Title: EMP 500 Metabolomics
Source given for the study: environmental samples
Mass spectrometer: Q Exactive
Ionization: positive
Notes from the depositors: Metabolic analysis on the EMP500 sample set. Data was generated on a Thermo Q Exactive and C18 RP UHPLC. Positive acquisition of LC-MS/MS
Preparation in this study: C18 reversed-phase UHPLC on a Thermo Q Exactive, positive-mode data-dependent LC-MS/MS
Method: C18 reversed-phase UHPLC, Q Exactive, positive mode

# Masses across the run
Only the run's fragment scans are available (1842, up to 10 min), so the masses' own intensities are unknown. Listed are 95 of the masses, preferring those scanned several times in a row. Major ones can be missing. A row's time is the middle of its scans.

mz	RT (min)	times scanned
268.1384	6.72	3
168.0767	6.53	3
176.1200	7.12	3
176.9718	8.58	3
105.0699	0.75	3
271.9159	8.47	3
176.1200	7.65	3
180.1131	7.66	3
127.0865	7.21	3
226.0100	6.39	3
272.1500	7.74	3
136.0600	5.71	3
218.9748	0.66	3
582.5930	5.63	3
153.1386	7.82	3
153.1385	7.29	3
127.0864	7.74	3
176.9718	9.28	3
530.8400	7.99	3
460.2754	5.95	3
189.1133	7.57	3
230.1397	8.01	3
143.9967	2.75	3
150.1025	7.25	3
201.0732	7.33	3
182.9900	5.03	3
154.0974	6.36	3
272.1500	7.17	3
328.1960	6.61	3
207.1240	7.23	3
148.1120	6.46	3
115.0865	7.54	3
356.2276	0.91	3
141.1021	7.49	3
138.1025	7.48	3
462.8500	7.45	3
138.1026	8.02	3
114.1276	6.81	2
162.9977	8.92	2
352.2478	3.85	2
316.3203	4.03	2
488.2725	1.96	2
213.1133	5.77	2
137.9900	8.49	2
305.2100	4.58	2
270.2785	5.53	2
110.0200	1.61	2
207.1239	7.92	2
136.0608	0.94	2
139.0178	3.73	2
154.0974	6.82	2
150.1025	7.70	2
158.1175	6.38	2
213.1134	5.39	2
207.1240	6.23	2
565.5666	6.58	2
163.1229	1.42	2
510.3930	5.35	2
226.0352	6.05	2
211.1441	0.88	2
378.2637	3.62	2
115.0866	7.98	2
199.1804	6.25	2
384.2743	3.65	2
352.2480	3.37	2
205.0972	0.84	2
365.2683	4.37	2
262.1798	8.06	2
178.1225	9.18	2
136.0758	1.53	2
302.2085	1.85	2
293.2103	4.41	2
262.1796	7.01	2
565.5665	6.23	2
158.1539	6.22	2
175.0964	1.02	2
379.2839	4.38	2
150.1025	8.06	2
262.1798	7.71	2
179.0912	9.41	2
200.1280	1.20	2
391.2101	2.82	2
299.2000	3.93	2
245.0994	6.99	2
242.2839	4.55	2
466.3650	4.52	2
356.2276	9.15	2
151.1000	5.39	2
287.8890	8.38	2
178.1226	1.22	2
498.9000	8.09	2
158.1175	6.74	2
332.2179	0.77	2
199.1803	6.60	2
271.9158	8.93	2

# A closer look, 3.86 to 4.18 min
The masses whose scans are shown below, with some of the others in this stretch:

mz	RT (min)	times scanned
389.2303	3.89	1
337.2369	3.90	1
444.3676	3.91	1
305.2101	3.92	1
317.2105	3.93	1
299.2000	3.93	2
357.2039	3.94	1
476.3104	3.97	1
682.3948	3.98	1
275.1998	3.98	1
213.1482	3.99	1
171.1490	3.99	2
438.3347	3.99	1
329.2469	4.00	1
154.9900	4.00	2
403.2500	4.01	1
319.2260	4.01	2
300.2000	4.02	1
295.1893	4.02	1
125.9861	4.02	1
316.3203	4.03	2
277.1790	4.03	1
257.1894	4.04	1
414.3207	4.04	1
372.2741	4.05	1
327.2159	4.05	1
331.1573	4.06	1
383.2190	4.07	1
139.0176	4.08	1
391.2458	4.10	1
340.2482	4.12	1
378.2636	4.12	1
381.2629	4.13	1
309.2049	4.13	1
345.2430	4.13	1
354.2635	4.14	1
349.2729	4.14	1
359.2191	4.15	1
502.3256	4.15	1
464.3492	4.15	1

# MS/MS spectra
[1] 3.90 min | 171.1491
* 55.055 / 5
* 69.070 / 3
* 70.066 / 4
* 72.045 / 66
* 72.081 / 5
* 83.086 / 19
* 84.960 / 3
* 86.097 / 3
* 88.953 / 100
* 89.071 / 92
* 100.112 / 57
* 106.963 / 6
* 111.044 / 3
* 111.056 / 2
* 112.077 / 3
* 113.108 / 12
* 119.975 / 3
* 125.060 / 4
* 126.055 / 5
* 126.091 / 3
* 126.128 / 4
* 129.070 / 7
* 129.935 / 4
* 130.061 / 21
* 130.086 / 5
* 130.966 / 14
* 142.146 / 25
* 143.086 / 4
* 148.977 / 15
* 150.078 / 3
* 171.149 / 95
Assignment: C9H19N2O+; most likely C9H18N2O as [M+H]+. No structure assigned. Estimated probability 0.88.
Possible structures for C9H18N2O [M+H]+ (probability): 3-Cyclohexyl-1,1-dimethylurea, CN(C)C(=O)NC1CCCCC1 (0.32) | 1-Cyclohexyl-3-ethylurea, CCNC(=O)NC1CCCCC1 (0.04) | not listed (0.64)
Peaks: 55.055 C4H7+ | 70.066 C4H8N+ | 72.045 C3H6NO+ (C6H13N lost) | 72.081 C4H10N+ (C5H9NO lost) | 83.086 C6H11+ (C3H8N2O lost) | 89.071 C3H9N2O+ (C6H10 lost) | 100.112 C6H14N+ (C3H5NO lost) | 113.108 C6H13N2+ (C3H6O lost) | 171.149 precursor

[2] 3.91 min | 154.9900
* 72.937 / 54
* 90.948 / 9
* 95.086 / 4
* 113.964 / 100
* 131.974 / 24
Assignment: Likely inorganic or metal-containing ion. Estimated probability 0.80.

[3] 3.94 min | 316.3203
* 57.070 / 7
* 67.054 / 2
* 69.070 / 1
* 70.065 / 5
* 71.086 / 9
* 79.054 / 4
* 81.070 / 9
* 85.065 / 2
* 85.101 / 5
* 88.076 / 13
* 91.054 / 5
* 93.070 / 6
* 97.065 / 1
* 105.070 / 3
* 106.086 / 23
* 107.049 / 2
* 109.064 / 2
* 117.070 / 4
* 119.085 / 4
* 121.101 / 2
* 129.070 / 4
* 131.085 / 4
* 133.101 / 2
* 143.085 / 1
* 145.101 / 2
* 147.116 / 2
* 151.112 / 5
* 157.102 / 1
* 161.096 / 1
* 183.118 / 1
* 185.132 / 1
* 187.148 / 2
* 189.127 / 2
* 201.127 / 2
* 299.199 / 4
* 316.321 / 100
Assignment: Tentative composition C19H42NO2+. Estimated probability 0.59.
Possible structures for C19H38O2 [M+NH4]+ (probability): Methyl stearate, CCCCCCCCCCCCCCCCCC(=O)OC (0.25) | FA 19:0, CCCCCCCCCCCCCCCCCCC(=O)O (0.06) | not listed (0.69)
Peaks: 57.070 C4H9+ | 67.054 C5H7+ | 69.070 C5H9+ | 70.065 C4H8N+ | 71.086 C5H11+ | 79.054 C6H7+ | 81.070 C6H9+ | 85.065 C5H9O+ | 85.101 C6H13+ | 88.076 C4H10NO+ | 93.070 C7H9+ | 97.065 C6H9O+ | 106.086 C4H12NO2+ | 121.101 C9H13+ | 316.321 precursor

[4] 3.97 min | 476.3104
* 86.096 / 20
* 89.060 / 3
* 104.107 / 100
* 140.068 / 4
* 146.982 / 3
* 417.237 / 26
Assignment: Likely the lipid LPC O-14:0 (C22H48NO6P, [M+Na]+). Estimated probability 0.83.
Peaks: 86.096 C5H12N+ | 104.107 C5H14NO+ | 417.237 C19H39NaO6P+ (C3H9N lost)

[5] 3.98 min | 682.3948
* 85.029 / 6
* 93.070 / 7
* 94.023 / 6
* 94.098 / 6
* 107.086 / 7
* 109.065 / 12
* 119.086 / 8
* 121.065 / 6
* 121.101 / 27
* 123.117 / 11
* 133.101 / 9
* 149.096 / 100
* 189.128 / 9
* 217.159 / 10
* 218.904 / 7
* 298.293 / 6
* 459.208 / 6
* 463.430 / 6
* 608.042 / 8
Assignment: Low-mass fragments fit 149.096 C10H13O+, 133.101 C10H13+, 123.117 C9H15+, 121.101 C9H13+, 119.086 C9H11+, 109.065 C7H9O+, 107.086 C8H11+, 93.070 C7H9+, 85.029 C4H5O2+. Formula candidates: C39H56NO9+ 0.23. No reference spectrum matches.

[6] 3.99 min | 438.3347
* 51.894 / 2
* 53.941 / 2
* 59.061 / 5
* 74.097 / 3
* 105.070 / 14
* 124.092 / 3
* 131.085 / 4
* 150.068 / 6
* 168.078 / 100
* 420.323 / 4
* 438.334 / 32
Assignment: Tentative composition C27H45NNaO2+. This ion alone may not settle the call. Estimated probability 0.70.
Peaks: 105.070 C8H9+ | 168.078 C10H11NNa+ | 420.323 C27H43NNaO+ (H2O lost) | 438.334 precursor

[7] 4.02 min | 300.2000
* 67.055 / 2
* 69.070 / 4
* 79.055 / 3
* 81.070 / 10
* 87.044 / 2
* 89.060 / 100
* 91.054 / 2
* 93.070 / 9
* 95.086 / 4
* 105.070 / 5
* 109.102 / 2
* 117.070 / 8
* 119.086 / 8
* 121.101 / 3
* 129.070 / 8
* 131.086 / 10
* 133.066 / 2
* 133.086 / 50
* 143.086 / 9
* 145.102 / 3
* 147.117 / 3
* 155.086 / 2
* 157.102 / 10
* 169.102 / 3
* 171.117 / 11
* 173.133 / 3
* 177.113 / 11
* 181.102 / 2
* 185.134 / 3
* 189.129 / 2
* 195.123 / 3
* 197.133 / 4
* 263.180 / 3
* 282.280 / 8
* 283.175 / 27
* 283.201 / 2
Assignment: Tentatively Hexaethylene glycol, OCCOCCOCCOCCOCCOCCO (C12H26O7, [M+NH4]+). This scan alone may not settle the call. Estimated probability 0.67.
Possible structures for C12H26O7 [M+NH4]+ (probability): Hexaethylene glycol, OCCOCCOCCOCCOCCOCCO (0.67) | not listed (0.33)
Peaks: 81.070 C6H9+ | 89.060 C4H9O2+ | 93.070 C7H9+ | 105.070 C8H9+ | 117.070 C9H9+ | 119.086 C9H11+ | 129.070 C10H9+ | 131.086 C10H11+ | 133.086 C6H13O3+ | 143.086 C11H11+ | 157.102 C12H13+ | 283.175 C12H27O7+ (NH3 lost)

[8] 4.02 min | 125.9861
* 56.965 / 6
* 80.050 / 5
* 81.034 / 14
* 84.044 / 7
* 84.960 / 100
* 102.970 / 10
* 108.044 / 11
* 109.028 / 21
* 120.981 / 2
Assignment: Likely calcium adduct ion: CaC3H4NO2+. Estimated probability 0.65.

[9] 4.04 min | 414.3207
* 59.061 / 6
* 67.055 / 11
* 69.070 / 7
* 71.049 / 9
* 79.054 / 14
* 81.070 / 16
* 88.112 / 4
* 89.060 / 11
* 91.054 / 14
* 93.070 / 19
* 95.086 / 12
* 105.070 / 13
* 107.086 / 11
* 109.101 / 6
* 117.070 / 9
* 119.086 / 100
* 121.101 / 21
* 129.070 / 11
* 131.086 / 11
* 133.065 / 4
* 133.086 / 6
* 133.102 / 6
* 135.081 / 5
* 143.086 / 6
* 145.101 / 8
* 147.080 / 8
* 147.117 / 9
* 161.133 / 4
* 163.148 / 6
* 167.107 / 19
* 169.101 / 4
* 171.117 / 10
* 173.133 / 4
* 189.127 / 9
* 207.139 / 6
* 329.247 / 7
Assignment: C23H44NO5+; most likely C23H40O5 as [M+NH4]+. No structure assigned. Estimated probability 0.84.
Possible structures for C23H40O5 [M+NH4]+ (probability): Radiclonic acid, CCC(C)CC(C)CC(CO)CC(C)C=C(C)C=C(CC(C)C(=O)O)C(=O)O (0.07) | Pimilprost, CCCCC(C)CC(O)C=CC1C(O)CC2CC(CCOCC(=O)OC)CC21 (0.06) | 10-F2-dihomo-IsoP, CCCCCC1C(O)CC(O)C1C=CC(O)CC=CCCCCCCC(=O)O (0.04) | not listed (0.83)
Peaks: 67.055 C5H7+ | 69.070 C5H9+ | 71.049 C4H7O+ | 79.054 C6H7+ | 81.070 C6H9+ | 91.054 C7H7+ | 93.070 C7H9+ | 95.086 C7H11+ | 105.070 C8H9+ | 107.086 C8H11+ | 109.101 C8H13+ | 117.070 C9H9+ | 119.086 C9H11+ | 121.101 C9H13+ | 129.070 C10H9+ | 131.086 C10H11+ | 133.065 C9H9O+ | 133.102 C10H13+ | 135.081 C9H11O+ | 143.086 C11H11+ | 145.101 C11H13+ | 147.080 C10H11O+ | 147.117 C11H15+ | 161.133 C12H17+ | 163.148 C12H19+ | 167.107 C10H15O2+ | 169.101 C13H13+ | 171.117 C13H15+ | 173.133 C13H17+ | 189.127 C13H17O+ | 207.139 C13H19O2+ | 329.247 C22H33O2+

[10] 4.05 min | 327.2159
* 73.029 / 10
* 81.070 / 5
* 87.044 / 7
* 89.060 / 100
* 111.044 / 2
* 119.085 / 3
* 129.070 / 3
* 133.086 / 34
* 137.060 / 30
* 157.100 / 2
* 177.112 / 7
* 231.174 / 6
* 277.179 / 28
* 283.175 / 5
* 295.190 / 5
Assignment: C18H31O5+; most likely C18H30O5 as [M+H]+. No structure assigned. Estimated probability 0.86.
Peaks: 73.029 C3H5O2+ | 81.070 C6H9+ | 87.044 C4H7O2+ | 137.060 C8H9O2+ | 231.174 C16H23O+ | 277.179 C17H25O3+ | 295.190 C17H27O4+ (CH4O lost)

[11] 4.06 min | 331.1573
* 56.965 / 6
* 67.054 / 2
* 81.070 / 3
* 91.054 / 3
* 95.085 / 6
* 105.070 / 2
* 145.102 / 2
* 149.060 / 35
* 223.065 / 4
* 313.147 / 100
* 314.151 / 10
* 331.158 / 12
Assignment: Mass differences fit H2O to 313.147. Low-mass fragments fit 95.085 C7H11+. No confident formula. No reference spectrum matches.

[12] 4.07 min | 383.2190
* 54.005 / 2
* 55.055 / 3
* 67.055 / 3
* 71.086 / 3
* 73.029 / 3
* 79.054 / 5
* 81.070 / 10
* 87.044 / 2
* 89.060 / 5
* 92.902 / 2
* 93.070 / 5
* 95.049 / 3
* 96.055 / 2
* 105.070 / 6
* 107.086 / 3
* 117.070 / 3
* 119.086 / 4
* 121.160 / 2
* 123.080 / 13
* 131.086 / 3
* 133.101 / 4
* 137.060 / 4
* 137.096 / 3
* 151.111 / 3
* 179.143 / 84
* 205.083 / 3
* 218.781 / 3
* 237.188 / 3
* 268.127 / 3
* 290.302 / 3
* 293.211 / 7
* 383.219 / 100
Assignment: Likely the lipid FA 22:6;O2 (C22H32O4, [M+Na]+). This scan alone may not settle the call. Estimated probability 0.72.
Peaks: 79.054 C6H7+ | 81.070 C6H9+ | 93.070 C7H9+ | 105.070 C8H9+ | 119.086 C9H11+ | 123.080 C8H11O+ | 133.101 C10H13+ | 137.060 C8H9O2+ | 179.143 C12H19O+ | 293.211 C18H29O3+ (C4H3NaO lost) | 383.219 precursor

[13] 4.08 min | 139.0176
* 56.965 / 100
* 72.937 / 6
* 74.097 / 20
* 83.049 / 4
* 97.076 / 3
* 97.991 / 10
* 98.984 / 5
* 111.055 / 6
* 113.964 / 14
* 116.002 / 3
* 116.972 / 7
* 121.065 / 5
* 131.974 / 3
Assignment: Likely inorganic or metal-containing ion. Estimated probability 0.80.

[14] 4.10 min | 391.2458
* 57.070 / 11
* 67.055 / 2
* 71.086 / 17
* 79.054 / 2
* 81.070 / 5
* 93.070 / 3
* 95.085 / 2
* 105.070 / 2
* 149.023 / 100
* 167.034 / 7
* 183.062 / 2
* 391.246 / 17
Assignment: C21H36NaO5+; most likely C21H36O5 as [M+Na]+. No structure assigned. This scan alone may not settle the call. Estimated probability 0.85.
Peaks: 57.070 C4H9+ | 71.086 C5H11+ | 81.070 C6H9+ | 149.023 C8H5O3+ | 167.034 C8H7O4+ | 391.246 precursor

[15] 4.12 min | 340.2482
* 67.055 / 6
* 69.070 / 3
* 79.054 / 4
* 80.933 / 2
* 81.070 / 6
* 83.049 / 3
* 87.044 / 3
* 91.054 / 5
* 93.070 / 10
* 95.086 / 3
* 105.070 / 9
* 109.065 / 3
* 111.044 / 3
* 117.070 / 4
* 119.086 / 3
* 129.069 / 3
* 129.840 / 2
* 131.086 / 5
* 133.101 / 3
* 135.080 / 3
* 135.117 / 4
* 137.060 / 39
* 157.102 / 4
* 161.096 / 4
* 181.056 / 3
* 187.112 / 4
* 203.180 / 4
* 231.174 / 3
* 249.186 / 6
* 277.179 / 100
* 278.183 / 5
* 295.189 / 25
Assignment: C19H34NO4+; most likely C19H30O4 as [M+NH4]+. No structure assigned. Estimated probability 0.88.
Peaks: 67.055 C5H7+ | 81.070 C6H9+ | 91.054 C7H7+ | 93.070 C7H9+ | 105.070 C8H9+ | 117.070 C9H9+ | 131.086 C10H11+ | 137.060 C8H9O2+ | 161.096 C11H13O+ | 203.180 C15H23+ | 249.186 C16H25O2+ (C3H9NO2 lost) | 277.179 C17H25O3+

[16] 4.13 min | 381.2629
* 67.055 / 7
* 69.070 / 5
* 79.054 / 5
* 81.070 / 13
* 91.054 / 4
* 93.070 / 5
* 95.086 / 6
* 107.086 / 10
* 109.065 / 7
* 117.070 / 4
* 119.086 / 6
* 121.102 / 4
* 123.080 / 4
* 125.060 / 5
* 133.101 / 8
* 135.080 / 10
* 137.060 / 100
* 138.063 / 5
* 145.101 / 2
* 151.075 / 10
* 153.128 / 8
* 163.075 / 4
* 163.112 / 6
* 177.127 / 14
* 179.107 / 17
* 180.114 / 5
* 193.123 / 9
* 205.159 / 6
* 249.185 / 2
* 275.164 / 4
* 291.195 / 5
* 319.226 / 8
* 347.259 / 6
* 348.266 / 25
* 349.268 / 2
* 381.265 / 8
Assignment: Tentative composition C22H37O5+. This scan alone may not settle the call. Estimated probability 0.88.
Peaks: 67.055 C5H7+ | 69.070 C5H9+ | 79.054 C6H7+ | 81.070 C6H9+ | 93.070 C7H9+ | 95.086 C7H11+ | 107.086 C8H11+ | 109.065 C7H9O+ | 119.086 C9H11+ | 121.102 C9H13+ | 123.080 C8H11O+ | 125.060 C7H9O2+ | 133.101 C10H13+ | 135.080 C9H11O+ | 137.060 C8H9O2+ | 151.075 C9H11O2+ | 153.128 C10H17O+ | 163.112 C11H15O+ | 177.127 C12H17O+ | 179.107 C11H15O2+ | 193.123 C12H17O2+ | 205.159 C14H21O+ | 291.195 C18H27O3+ (C4H10O2 lost) | 319.226 C20H31O3+ (C2H6O2 lost) | 381.265 precursor

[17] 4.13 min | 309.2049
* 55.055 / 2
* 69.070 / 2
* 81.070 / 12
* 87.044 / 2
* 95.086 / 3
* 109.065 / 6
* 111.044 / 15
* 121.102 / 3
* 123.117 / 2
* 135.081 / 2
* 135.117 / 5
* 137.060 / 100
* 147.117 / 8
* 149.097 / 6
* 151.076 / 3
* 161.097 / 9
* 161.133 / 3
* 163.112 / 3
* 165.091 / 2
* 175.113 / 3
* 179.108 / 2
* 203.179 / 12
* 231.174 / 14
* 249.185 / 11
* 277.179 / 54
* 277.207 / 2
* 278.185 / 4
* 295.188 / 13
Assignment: C18H29O4+; most likely C18H28O4 as [M+H]+. No structure assigned. Estimated probability 0.79.
Peaks: 81.070 C6H9+ | 109.065 C7H9O+ | 111.044 C6H7O2+ | 135.117 C10H15+ | 137.060 C8H9O2+ | 147.117 C11H15+ | 149.097 C10H13O+ | 161.097 C11H13O+ | 203.179 C15H23+ | 231.174 C16H23O+ (C2H6O3 lost) | 249.185 C16H25O2+ (C2H4O2 lost) | 277.179 C17H25O3+ (CH4O lost)

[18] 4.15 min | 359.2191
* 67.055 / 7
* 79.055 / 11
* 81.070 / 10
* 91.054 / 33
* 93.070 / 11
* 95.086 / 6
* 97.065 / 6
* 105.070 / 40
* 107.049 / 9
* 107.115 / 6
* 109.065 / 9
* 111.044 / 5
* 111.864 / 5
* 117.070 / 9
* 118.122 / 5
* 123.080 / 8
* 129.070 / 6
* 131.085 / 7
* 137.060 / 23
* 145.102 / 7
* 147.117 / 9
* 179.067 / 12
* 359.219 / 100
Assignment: C20H32NaO4+; most likely C20H32O4 as [M+Na]+. No structure assigned. This ion alone may not settle the call. Estimated probability 0.87.
Peaks: 67.055 C5H7+ | 79.055 C6H7+ | 81.070 C6H9+ | 91.054 C7H7+ | 93.070 C7H9+ | 95.086 C7H11+ | 97.065 C6H9O+ | 105.070 C8H9+ | 107.049 C7H7O+ | 109.065 C7H9O+ | 111.044 C6H7O2+ | 117.070 C9H9+ | 123.080 C8H11O+ | 129.070 C10H9+ | 131.085 C10H11+ | 137.060 C8H9O2+ | 145.102 C11H13+ | 147.117 C11H15+ | 179.067 C8H12NaO3+ | 359.219 precursor

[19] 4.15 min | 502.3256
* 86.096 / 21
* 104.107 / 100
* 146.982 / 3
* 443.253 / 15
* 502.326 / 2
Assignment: C24H50NNaO6P+; most likely C24H50NO6P as [M+Na]+. No structure assigned. Estimated probability 0.99.
Peaks: 86.096 C5H12N+ | 104.107 C5H14NO+ | 443.253 C21H41NaO6P+ (C3H9N lost) | 502.326 precursor

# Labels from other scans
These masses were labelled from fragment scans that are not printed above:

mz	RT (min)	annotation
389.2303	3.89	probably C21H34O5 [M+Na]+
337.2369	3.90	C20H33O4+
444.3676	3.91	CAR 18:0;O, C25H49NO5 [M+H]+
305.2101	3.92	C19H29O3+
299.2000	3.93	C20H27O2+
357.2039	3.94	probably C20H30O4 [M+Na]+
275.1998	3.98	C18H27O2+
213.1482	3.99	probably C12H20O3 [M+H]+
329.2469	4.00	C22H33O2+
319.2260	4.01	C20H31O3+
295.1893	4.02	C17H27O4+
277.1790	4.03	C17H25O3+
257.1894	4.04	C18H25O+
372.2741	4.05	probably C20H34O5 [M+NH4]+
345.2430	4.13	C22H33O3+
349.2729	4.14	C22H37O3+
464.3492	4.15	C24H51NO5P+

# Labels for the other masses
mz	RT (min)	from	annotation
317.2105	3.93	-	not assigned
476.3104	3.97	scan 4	likely LPC O-14:0, C22H48NO6P [M+Na]+
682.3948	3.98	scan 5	not assigned
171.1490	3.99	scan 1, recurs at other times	probably C9H18N2O [M+H]+ (perhaps background, or a peak's tail)
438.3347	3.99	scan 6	tentatively C27H45NNaO2+
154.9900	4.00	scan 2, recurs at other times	probably an inorganic or metal-containing ion (perhaps background, or a peak's tail)
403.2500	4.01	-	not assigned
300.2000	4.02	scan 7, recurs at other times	tentatively Hexaethylene glycol, C12H26O7 [M+NH4]+, usually a lab contaminant (perhaps background, or a peak's tail)
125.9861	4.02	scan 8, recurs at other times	probably a calcium adduct ion (perhaps background, or a peak's tail)
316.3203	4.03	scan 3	tentatively C19H42NO2+
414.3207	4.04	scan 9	probably C23H40O5 [M+NH4]+
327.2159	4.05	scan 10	probably C18H30O5 [M+H]+
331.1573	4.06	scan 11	not assigned
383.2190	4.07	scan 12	likely FA 22:6;O2, C22H32O4 [M+Na]+
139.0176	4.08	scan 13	probably an inorganic or metal-containing ion
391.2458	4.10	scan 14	probably C21H36O5 [M+Na]+
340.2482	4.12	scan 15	probably C19H30O4 [M+NH4]+
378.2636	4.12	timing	probably [M+NH4]+ of the molecule that gives 383.2190 (likely FA 22:6;O2)
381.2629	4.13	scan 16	tentatively C22H37O5+
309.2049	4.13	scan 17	probably C18H28O4 [M+H]+
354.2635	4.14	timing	probably [M+NH4]+ of the molecule that gives 359.2191 (C20H32O4)
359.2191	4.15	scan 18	probably C20H32O4 [M+Na]+
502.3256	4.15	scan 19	probably C24H50NO6P [M+Na]+

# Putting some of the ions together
- At 4.07 min, 2 masses probably come from one molecule, likely FA 22:6;O2 (C22H32O4): 383.2190 [M+Na]+ and 378.2636 [M+NH4]+.
- At 4.15 min, 2 masses probably come from one molecule, C20H32O4: 359.2191 [M+Na]+ and 354.2635 [M+NH4]+.